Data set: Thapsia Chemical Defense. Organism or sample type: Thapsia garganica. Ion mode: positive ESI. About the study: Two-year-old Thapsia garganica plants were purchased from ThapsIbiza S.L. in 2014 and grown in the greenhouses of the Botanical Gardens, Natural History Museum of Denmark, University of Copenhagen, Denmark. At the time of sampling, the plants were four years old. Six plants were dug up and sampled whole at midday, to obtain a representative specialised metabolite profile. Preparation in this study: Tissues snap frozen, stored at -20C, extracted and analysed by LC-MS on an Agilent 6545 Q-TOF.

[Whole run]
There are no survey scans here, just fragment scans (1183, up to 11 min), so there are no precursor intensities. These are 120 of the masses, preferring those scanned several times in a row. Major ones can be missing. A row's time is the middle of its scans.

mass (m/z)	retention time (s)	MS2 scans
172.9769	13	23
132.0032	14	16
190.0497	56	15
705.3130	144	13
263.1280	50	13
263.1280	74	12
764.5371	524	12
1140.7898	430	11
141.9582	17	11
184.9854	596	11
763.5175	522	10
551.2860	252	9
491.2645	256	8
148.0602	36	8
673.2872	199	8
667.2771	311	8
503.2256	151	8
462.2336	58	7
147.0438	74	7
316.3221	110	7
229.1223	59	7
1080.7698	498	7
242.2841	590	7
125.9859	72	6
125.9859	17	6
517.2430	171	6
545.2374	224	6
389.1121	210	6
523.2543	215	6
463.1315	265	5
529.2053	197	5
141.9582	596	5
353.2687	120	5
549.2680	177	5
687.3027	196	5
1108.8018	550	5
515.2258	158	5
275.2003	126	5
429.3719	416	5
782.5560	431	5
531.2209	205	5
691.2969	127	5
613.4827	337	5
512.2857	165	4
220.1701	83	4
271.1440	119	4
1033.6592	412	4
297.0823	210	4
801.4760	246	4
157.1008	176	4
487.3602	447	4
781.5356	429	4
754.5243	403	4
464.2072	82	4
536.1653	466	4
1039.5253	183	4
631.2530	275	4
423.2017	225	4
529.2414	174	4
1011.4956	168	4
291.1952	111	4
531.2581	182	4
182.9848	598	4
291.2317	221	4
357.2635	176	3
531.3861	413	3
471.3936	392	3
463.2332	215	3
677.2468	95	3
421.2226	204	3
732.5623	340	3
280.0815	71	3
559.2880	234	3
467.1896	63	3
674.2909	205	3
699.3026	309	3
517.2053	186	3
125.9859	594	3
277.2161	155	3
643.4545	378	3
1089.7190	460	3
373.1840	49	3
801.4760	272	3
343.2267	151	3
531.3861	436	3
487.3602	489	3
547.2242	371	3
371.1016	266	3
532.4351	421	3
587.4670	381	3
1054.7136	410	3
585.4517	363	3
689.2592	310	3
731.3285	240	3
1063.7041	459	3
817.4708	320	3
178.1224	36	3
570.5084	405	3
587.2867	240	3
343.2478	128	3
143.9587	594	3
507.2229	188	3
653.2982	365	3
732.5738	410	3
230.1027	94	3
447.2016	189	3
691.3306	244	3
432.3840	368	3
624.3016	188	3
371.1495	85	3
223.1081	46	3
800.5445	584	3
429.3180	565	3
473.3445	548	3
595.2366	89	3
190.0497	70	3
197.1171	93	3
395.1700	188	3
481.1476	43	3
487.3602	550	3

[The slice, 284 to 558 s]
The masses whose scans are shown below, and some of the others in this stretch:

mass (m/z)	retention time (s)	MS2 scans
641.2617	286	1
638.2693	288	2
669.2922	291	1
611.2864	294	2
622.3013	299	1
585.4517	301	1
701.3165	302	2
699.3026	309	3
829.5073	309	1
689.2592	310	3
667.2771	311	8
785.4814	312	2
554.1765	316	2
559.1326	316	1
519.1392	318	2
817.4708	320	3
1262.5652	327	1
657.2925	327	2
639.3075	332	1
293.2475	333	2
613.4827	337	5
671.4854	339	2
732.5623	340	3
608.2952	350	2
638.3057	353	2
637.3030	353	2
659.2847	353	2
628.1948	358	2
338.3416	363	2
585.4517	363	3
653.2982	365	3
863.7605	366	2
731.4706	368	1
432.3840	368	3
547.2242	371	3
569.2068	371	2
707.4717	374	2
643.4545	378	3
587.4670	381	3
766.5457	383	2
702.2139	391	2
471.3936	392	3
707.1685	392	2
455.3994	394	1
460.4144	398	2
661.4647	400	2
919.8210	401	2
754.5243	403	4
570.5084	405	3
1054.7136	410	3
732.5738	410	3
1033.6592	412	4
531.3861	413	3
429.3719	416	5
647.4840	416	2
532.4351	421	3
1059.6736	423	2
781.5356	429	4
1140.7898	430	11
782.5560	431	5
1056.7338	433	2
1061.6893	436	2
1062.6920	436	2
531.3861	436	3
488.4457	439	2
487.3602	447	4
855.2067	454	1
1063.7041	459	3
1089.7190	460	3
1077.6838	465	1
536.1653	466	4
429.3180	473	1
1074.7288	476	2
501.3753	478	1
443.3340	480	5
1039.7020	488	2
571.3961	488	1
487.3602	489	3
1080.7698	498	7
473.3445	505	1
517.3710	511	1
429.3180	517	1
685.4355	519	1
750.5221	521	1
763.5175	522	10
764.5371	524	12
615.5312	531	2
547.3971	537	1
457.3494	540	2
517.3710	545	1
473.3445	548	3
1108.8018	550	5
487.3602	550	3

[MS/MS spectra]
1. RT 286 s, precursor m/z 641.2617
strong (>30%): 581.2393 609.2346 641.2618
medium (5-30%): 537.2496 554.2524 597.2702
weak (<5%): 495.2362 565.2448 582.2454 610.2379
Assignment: Mass differences fit CH4O to 609.2346, CO2 to 597.2702, C2H4O2 to 581.2393. Formula candidates: C34H41O12+, score 0.12.

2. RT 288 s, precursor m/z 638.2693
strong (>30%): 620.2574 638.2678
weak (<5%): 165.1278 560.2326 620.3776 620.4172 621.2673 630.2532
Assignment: Tentative composition C36H37N4O7+. The selected precursor is its M+1 isotope peak.

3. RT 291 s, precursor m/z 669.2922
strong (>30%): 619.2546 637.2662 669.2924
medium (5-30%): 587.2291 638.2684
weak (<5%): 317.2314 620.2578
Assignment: Tentative composition C37H41N4O8+.
Peaks:
  669.2924 C37H41N4O8+ (precursor)
  637.2662 C36H37N4O7+ loss of CH4O
  619.2546 C36H35N4O6+
  587.2291 C35H31N4O5+

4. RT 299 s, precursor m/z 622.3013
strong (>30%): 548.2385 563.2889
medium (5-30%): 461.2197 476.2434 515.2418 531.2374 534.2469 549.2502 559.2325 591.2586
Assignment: Mass differences fit C3H9NO2 to 531.2374, C6H10O4 to 476.2434. Formula candidates: C35H44NO9+, score 0.21.

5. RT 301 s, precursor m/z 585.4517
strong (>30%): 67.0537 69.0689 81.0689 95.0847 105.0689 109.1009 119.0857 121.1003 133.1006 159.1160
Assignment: Tentative composition C37H61O5+.
Peaks:
  159.1160 C12H15+
  133.1006 C10H13+
  121.1003 C9H13+
  119.0857 C9H11+
  109.1009 C8H13+
  105.0689 C8H9+
  95.0847 C7H11+
  81.0689 C6H9+
  69.0689 C5H9+
  67.0537 C5H7+

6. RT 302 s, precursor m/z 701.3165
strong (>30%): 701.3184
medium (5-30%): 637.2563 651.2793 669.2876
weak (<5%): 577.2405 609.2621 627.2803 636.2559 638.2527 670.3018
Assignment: Tentative composition C38H45N4O9+. This scan alone may not settle the call.
Possible structures for C38H44N4O9 [M+H]+ (probability):
  COC(=O)CCc1c(C)c2cc3nc(cc4nc(cc5[nH]c(cc1[nH]2)c(CCC(=O)OC)c5C)C(C)(CC(=O)OC)C4=O)C(C)(CC(=O)OC)C3 15%
  COC(=O)CCc1c(CC(=O)OC)c2cc3nc(cc4nc(cc5[nH]c(cc1[nH]2)c(CCC(=O)OC)c5CC(=O)OC)C(C)(C)C4O)C(C)=C3C 9%
  COC(=O)CCc1c(CC(=O)OC)c2cc3nc(cc4nc(cc5[nH]c(cc1[nH]2)c(CCC(=O)OC)c5CC(=O)OC)C(O)C4(C)C)C(C)=C3C 7%
  COC(=O)CCC1=C(CC(=O)OC)c2cc3[nH]c(cc4nc(cc5[nH]c(cc1n2)c(CCC(=O)OC)c5CC(=O)OC)C(C)(C)C4O)c(C)c3C 4%
  COC(=O)CCC1=C(CC(=O)OC)c2cc3[nH]c(cc4nc(cc5[nH]c(cc1n2)c(CCC(=O)OC)c5CC(=O)OC)C(O)C4(C)C)c(C)c3C 4%
  other 61%
Peaks:
  701.3184 C38H45N4O9+ (precursor)
  669.2876 C37H41N4O8+ loss of CH4O
  651.2793 C37H39N4O7+
  638.2527 C36H36N3O8+
  637.2563 C37H37N2O8+
  627.2803 C35H39N4O7+ loss of C3H6O2
  609.2621 C36H37N2O7+ loss of C2H8N2O2
  577.2405 C33H37O9+

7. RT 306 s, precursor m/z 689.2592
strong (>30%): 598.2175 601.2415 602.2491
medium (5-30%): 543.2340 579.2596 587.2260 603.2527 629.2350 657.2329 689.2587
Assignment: Ion C37H38N4NaO8+, likely [M+Na]+ of C37H38N4O8; structure open. This ion alone may not settle the call.
Peaks:
  689.2587 C37H38N4NaO8+ (precursor)
  657.2329 C36H34N4NaO7+ loss of CH4O
  629.2350 C35H34N4NaO6+ loss of C2H4O2

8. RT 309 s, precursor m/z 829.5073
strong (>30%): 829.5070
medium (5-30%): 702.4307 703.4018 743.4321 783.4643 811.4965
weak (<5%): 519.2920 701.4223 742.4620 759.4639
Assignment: Mass differences fit H2O to 811.4965, C2H6O to 783.4643.

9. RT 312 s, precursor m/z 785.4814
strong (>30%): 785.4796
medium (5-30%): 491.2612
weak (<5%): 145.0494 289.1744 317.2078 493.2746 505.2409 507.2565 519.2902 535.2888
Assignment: No confident match or formula.

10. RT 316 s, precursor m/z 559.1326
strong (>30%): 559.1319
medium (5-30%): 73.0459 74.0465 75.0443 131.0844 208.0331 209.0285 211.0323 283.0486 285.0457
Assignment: Low-mass fragments fit 75.0443 C3H7O2+.

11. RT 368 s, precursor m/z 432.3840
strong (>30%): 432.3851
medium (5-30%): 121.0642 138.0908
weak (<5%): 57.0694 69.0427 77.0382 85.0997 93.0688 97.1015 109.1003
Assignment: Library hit: CCCCCCCCCCCCCCCCCCCC(=O)NCCc1ccc(O)cc1; C28H49NO2; [M+H]+. Chain, branch and double-bond positions are not determined.
Peaks:
  432.3851 C28H50NO2+ (precursor)
  138.0908 C8H12NO+
  121.0642 C8H9O+
  93.0688 C7H9+
  57.0694 C4H9+

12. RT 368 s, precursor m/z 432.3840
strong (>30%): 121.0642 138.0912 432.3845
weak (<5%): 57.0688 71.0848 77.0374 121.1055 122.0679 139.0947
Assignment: C28H49NO2, [M+H]+, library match (level 2). SMILES CCCCCCCCCCCCCCCCCCCC(=O)NCCc1ccc(O)cc1 The spectrum does not place double bonds or branches.
Peaks:
  432.3845 C28H50NO2+ (precursor)
  138.0912 C8H12NO+
  121.0642 C8H9O+
  71.0848 C5H11+
  57.0688 C4H9+

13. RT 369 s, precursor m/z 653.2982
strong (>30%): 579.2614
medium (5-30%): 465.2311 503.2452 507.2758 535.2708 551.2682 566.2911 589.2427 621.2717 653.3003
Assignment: Ion C37H41N4O7+, likely [M+H]+ of C37H40N4O7; structure open.
Possible structures for C37H40N4O7 [M+H]+ (probability):
  C=Cc1c(C)c2cc3nc(c4c5nc(cc6[nH]c(cc1[nH]2)c(C)c6CC)C(C)=C5C(=O)OC4(OC)C(=O)OC)C(CCC(=O)OC)C3C 25%
  C=Cc1c2[nH]c(c1C)C=C1N=C(C(=C(O)C(=O)OC)C3=NC(=CC4=NC(=C2)C(C)=C4CC)C(C)=C3C(=O)OC)C(CCC(=O)OC)C1C 24%
  CCC1=C(C=O)c2cc3[nH]c(cc4nc(c5c6[nH]c(cc1n2)c(C)c6C(=O)C5(OC)C(=O)OC)C(CCC(=O)OC)C4C)c(C)c3CC (in silico) 3%
  other 48%
Peaks:
  653.3003 C37H41N4O7+ (precursor)
  621.2717 C36H37N4O6+ loss of CH4O
  589.2427 C35H33N4O5+
  579.2614 C34H35N4O5+ loss of C3H6O2
  566.2911 C36H40NO5+ loss of CHN3O2
  551.2682 C35H37NO5+•

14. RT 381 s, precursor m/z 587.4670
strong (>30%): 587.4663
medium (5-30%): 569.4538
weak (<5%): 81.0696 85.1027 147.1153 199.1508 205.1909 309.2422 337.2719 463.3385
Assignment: Tentative composition C37H63O5+.
Possible structures for C37H62O5 [M+H]+ (probability):
  CCCCCCC12CCC3(C)C4C(O)CC5(O)OCC4(CCC3C1(C)CCC1(C)CCC(C)(C(=O)O)CC12)C5CCC 10%
  other 90%
Peaks:
  587.4663 C37H63O5+ (precursor)
  569.4538 C37H61O4+ loss of H2O
  463.3385 C28H47O5+
  337.2719 C21H37O3+
  309.2422 C19H33O3+
  147.1153 C11H15+
  81.0696 C6H9+

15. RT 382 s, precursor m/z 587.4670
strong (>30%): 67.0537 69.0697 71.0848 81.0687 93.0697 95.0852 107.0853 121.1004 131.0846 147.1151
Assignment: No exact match. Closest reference: DG 36:6 ([M+H]+ 613.4827), shifted by -26.0157 (-C2H2). Likely C37H62O5, observed as [M+H]+. The scaffold is a hypothesis.
Peaks:
  131.0846 C10H11+
  121.1004 C9H13+
  107.0853 C8H11+
  95.0852 C7H11+
  93.0697 C7H9+
  81.0687 C6H9+
  71.0848 C5H11+
  69.0697 C5H9+
  67.0537 C5H7+

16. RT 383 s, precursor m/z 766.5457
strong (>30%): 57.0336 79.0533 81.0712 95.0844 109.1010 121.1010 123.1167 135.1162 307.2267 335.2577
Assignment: Tentative composition C43H76NO10+.
Peaks:
  335.2577 C21H35O3+
  307.2267 C19H31O3+
  135.1162 C10H15+
  123.1167 C9H15+
  121.1010 C9H13+
  109.1010 C8H13+
  95.0844 C7H11+
  79.0533 C6H7+
  57.0336 C3H5O+

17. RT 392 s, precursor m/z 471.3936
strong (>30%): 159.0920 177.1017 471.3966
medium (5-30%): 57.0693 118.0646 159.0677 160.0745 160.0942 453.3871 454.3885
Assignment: [M+H]+ of C30H50N2O2; probably N-arachinoyl-5-hydroxytryptamide, CCCCCCCCCCCCCCCCCCCC(=O)NCCc1c[nH]c2ccc(O)cc12 or a near isomer.
Possible structures for C30H50N2O2 [M+H]+ (probability):
  N-arachinoyl-5-hydroxytryptamide, CCCCCCCCCCCCCCCCCCCC(=O)NCCc1c[nH]c2ccc(O)cc12 23%
  other 77%
Peaks:
  471.3966 C30H51N2O2+ (precursor)
  177.1017 C10H13N2O+
  160.0745 C10H10NO+
  159.0920 C10H11N2+
  159.0677 C10H9NO+•
  118.0646 C8H8N+
  57.0693 C4H9+

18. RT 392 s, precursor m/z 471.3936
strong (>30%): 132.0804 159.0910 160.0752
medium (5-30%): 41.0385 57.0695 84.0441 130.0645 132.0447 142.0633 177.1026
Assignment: Ion C30H51N2O2+, likely [M+H]+ of C30H50N2O2; structure open.
Possible structures for C30H50N2O2 [M+H]+ (probability):
  N-arachinoyl-5-hydroxytryptamide, CCCCCCCCCCCCCCCCCCCC(=O)NCCc1c[nH]c2ccc(O)cc12 19%
  other 81%
Peaks:
  177.1026 C10H13N2O+
  160.0752 C10H10NO+
  159.0910 C10H11N2+
  132.0804 C9H10N+
  132.0447 C8H6NO+
  130.0645 C9H8N+
  84.0441 C4H6NO+
  57.0695 C4H9+
  41.0385 C3H5+

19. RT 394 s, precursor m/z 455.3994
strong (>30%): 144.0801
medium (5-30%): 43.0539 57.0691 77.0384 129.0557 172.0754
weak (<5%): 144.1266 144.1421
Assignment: [M+H]+ of C30H50N2O; probably tryptamine-C20:0, CCCCCCCCCCCCCCCCCCCC(=O)NCCc1c[nH]c2ccccc12 or a near isomer. Class: Indoles and derivatives.
Peaks:
  172.0754 C11H10NO+
  144.0801 C10H10N+
  77.0384 C6H5+
  57.0691 C4H9+
  43.0539 C3H7+

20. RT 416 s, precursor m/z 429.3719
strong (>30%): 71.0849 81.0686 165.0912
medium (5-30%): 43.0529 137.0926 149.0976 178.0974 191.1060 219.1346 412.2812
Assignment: Ion formula C29H49O2+; adduct and structure open.
Peaks:
  191.1060 C12H15O2+
  178.0974 C11H14O2+•
  165.0912 C10H13O2+
  81.0686 C6H9+
  71.0849 C5H11+
  43.0529 C3H7+

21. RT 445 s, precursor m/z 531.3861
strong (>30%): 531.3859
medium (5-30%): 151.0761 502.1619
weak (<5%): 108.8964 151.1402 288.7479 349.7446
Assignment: Ion C27H56NaO8+, likely [M+Na]+ of C27H56O8; structure open. This ion alone may not settle the call.
Peaks:
  531.3859 C27H56NaO8+ (precursor)
  151.0761 C9H11O2+

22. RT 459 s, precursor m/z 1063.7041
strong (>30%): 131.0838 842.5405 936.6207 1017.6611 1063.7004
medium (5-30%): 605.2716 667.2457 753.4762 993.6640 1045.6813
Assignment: Mass differences fit C2H6O to 1017.6611.

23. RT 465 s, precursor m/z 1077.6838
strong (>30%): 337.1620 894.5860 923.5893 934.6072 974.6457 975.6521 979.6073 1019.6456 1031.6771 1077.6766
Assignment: Mass differences fit CH2O2 to 1031.6771.

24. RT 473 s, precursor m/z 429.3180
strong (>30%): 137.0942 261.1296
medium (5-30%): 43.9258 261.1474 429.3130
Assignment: Tentative composition C22H46NaO6+. This scan alone may not settle the call.
Peaks:
  429.3130 C22H46NaO6+ (precursor)
  261.1296 C10H22NaO6+
  137.0942 C7H14NaO+

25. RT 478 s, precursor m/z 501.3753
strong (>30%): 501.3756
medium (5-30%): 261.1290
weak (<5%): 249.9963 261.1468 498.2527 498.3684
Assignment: Tentative composition C26H54NaO7+. This scan alone may not settle the call.

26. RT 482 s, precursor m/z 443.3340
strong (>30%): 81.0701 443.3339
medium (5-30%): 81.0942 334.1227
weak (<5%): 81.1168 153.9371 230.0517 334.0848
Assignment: Tentative composition C23H48NaO6+. This scan alone may not settle the call.
Peaks:
  443.3339 C23H48NaO6+ (precursor)
  81.0701 C6H9+

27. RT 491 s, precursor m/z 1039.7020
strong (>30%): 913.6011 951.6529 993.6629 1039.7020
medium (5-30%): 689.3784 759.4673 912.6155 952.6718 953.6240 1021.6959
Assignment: Mass differences fit C2H6O to 993.6629.

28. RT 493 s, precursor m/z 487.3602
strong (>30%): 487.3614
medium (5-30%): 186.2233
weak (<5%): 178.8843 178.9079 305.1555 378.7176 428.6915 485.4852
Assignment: Tentative composition C25H52NaO7+. This scan alone may not settle the call.

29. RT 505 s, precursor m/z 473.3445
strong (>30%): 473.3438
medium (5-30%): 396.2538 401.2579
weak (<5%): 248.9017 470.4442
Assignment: Tentative composition C24H50NaO7+. This scan alone may not settle the call.

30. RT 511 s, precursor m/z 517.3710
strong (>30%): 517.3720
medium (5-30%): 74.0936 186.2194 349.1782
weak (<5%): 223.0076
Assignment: Tentative composition C26H54NaO8+. This scan alone may not settle the call.

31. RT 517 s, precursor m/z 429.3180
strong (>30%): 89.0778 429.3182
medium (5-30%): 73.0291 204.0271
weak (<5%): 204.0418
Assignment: Tentative composition C22H46NaO6+. This scan alone may not settle the call.

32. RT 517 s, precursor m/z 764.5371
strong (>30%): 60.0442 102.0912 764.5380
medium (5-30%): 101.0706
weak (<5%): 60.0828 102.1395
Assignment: Low-mass fragments fit 101.0706 C4H9N2O+, 60.0442 C2H6NO+.

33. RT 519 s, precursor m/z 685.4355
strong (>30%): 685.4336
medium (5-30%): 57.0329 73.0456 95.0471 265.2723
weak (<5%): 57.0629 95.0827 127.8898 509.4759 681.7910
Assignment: Tentative composition C42H63NaO4P+. This ion alone may not settle the call.

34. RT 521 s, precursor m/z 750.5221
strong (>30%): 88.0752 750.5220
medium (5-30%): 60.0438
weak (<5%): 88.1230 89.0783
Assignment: Low-mass fragments fit 88.0752 C4H10NO+, 60.0438 C2H6NO+.

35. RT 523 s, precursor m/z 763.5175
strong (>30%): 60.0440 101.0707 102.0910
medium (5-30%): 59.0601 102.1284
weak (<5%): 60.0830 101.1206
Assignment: Low-mass fragments fit 102.1284 C6H16N+, 101.0707 C4H9N2O+, 60.0440 C2H6NO+, 59.0601 C2H7N2+.

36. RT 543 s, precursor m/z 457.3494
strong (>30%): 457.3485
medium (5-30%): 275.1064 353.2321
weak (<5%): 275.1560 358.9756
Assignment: Tentative composition C24H50NaO6+. This scan alone may not settle the call.

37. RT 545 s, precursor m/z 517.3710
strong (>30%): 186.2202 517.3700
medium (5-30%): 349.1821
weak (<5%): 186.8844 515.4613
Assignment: Tentative composition C26H54NaO8+. This scan alone may not settle the call.

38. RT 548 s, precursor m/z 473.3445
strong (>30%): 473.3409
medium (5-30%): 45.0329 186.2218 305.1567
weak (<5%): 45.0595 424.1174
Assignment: Tentative composition C24H50NaO7+. This scan alone may not settle the call.
Peaks:
  473.3409 C24H50NaO7+ (precursor)
  305.1567 C12H26NaO7+
  45.0329 C2H5O+

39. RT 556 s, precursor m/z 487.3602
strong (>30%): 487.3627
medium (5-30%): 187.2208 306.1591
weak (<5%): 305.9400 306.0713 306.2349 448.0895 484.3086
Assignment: Tentative composition C25H52NaO7+. This scan alone may not settle the call.

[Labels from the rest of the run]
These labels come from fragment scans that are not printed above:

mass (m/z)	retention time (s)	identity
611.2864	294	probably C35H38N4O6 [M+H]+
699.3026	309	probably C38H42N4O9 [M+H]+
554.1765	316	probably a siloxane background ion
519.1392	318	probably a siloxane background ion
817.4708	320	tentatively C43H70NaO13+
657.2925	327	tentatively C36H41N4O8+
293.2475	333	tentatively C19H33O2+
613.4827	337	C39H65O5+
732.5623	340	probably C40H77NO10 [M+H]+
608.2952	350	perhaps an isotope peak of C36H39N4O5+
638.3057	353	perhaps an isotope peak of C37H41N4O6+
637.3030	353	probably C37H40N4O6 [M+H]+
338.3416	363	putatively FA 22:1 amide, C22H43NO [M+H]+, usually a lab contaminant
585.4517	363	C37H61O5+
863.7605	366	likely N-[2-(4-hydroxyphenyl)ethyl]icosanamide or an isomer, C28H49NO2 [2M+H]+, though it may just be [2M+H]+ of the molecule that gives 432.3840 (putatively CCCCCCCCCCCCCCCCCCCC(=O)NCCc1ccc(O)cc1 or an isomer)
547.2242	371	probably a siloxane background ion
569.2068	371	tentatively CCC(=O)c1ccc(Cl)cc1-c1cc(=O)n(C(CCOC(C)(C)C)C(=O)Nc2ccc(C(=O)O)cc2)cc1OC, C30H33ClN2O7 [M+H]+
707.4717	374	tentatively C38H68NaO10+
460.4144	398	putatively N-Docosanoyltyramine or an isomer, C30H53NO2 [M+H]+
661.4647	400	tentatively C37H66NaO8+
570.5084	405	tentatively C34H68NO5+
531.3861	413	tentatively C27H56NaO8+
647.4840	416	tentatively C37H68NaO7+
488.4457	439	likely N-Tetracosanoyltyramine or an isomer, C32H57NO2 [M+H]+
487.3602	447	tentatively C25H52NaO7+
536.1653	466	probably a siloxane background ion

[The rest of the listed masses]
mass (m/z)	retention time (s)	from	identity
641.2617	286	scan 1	no label
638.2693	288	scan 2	perhaps an isotope peak of C36H37N4O7+
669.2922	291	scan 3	tentatively C37H41N4O8+
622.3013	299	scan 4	no label
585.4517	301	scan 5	tentatively C37H61O5+
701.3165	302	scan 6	tentatively C38H45N4O9+
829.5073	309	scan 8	no label
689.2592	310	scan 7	probably C37H38N4O8 [M+Na]+
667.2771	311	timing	probably [M+H]+ of the molecule that gives 689.2592 (C37H38N4O8)
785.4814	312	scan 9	no label
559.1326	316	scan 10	no label
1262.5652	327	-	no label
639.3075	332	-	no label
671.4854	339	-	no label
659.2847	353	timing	probably [M+Na]+ of the molecule that gives 637.3030 (C37H40N4O6)
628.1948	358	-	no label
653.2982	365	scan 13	probably C37H40N4O7 [M+H]+
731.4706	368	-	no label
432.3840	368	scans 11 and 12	putatively CCCCCCCCCCCCCCCCCCCC(=O)NCCc1ccc(O)cc1 or an isomer, C28H49NO2 [M+H]+
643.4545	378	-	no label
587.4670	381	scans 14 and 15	probably C37H62O5 [M+H]+
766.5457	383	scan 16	tentatively C43H76NO10+
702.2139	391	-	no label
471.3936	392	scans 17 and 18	likely N-arachinoyl-5-hydroxytryptamide or an isomer, C30H50N2O2 [M+H]+
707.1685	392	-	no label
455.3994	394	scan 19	likely tryptamine-C20:0 or an isomer, C30H50N2O [M+H]+
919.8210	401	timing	probably [2M+H]+ of the molecule that gives 460.4144 (putatively N-Docosanoyltyramine or an isomer)
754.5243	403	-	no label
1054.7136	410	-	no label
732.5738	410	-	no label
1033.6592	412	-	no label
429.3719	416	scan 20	C29H49O2+
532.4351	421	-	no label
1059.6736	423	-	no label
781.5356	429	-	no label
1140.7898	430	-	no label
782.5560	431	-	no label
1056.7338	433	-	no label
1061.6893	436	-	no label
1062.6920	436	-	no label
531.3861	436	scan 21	probably C27H56O8 [M+Na]+
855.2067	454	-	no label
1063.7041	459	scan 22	no label
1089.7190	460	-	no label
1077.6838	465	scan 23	no label
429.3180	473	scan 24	tentatively C22H46NaO6+
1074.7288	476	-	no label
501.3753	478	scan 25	tentatively C26H54NaO7+
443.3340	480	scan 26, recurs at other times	tentatively C23H48NaO6+ (perhaps background, or a peak's tail)
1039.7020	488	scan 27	no label
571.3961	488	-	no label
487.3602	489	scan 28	tentatively C25H52NaO7+
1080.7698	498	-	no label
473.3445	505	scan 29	tentatively C24H50NaO7+
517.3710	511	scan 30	tentatively C26H54NaO8+
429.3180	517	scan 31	tentatively C22H46NaO6+
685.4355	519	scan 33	tentatively C42H63NaO4P+
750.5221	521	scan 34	no label
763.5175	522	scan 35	no label
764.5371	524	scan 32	no label
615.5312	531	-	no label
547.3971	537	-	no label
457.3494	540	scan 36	tentatively C24H50NaO6+
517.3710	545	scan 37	tentatively C26H54NaO8+
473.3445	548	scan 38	tentatively C24H50NaO7+
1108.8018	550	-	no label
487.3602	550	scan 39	tentatively C25H52NaO7+

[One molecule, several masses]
- At 310 s, 2 masses probably come from one molecule, C37H38N4O8: 689.2592 [M+Na]+ and 667.2771 [M+H]+.
- At 353 s, 2 masses probably come from one molecule, C37H40N4O6: 637.3030 [M+H]+ and 659.2847 [M+Na]+.
- At 398 s, 2 masses probably come from one molecule, putatively N-Docosanoyltyramine or an isomer (C30H53NO2): 460.4144 [M+H]+ and 919.8210 [2M+H]+.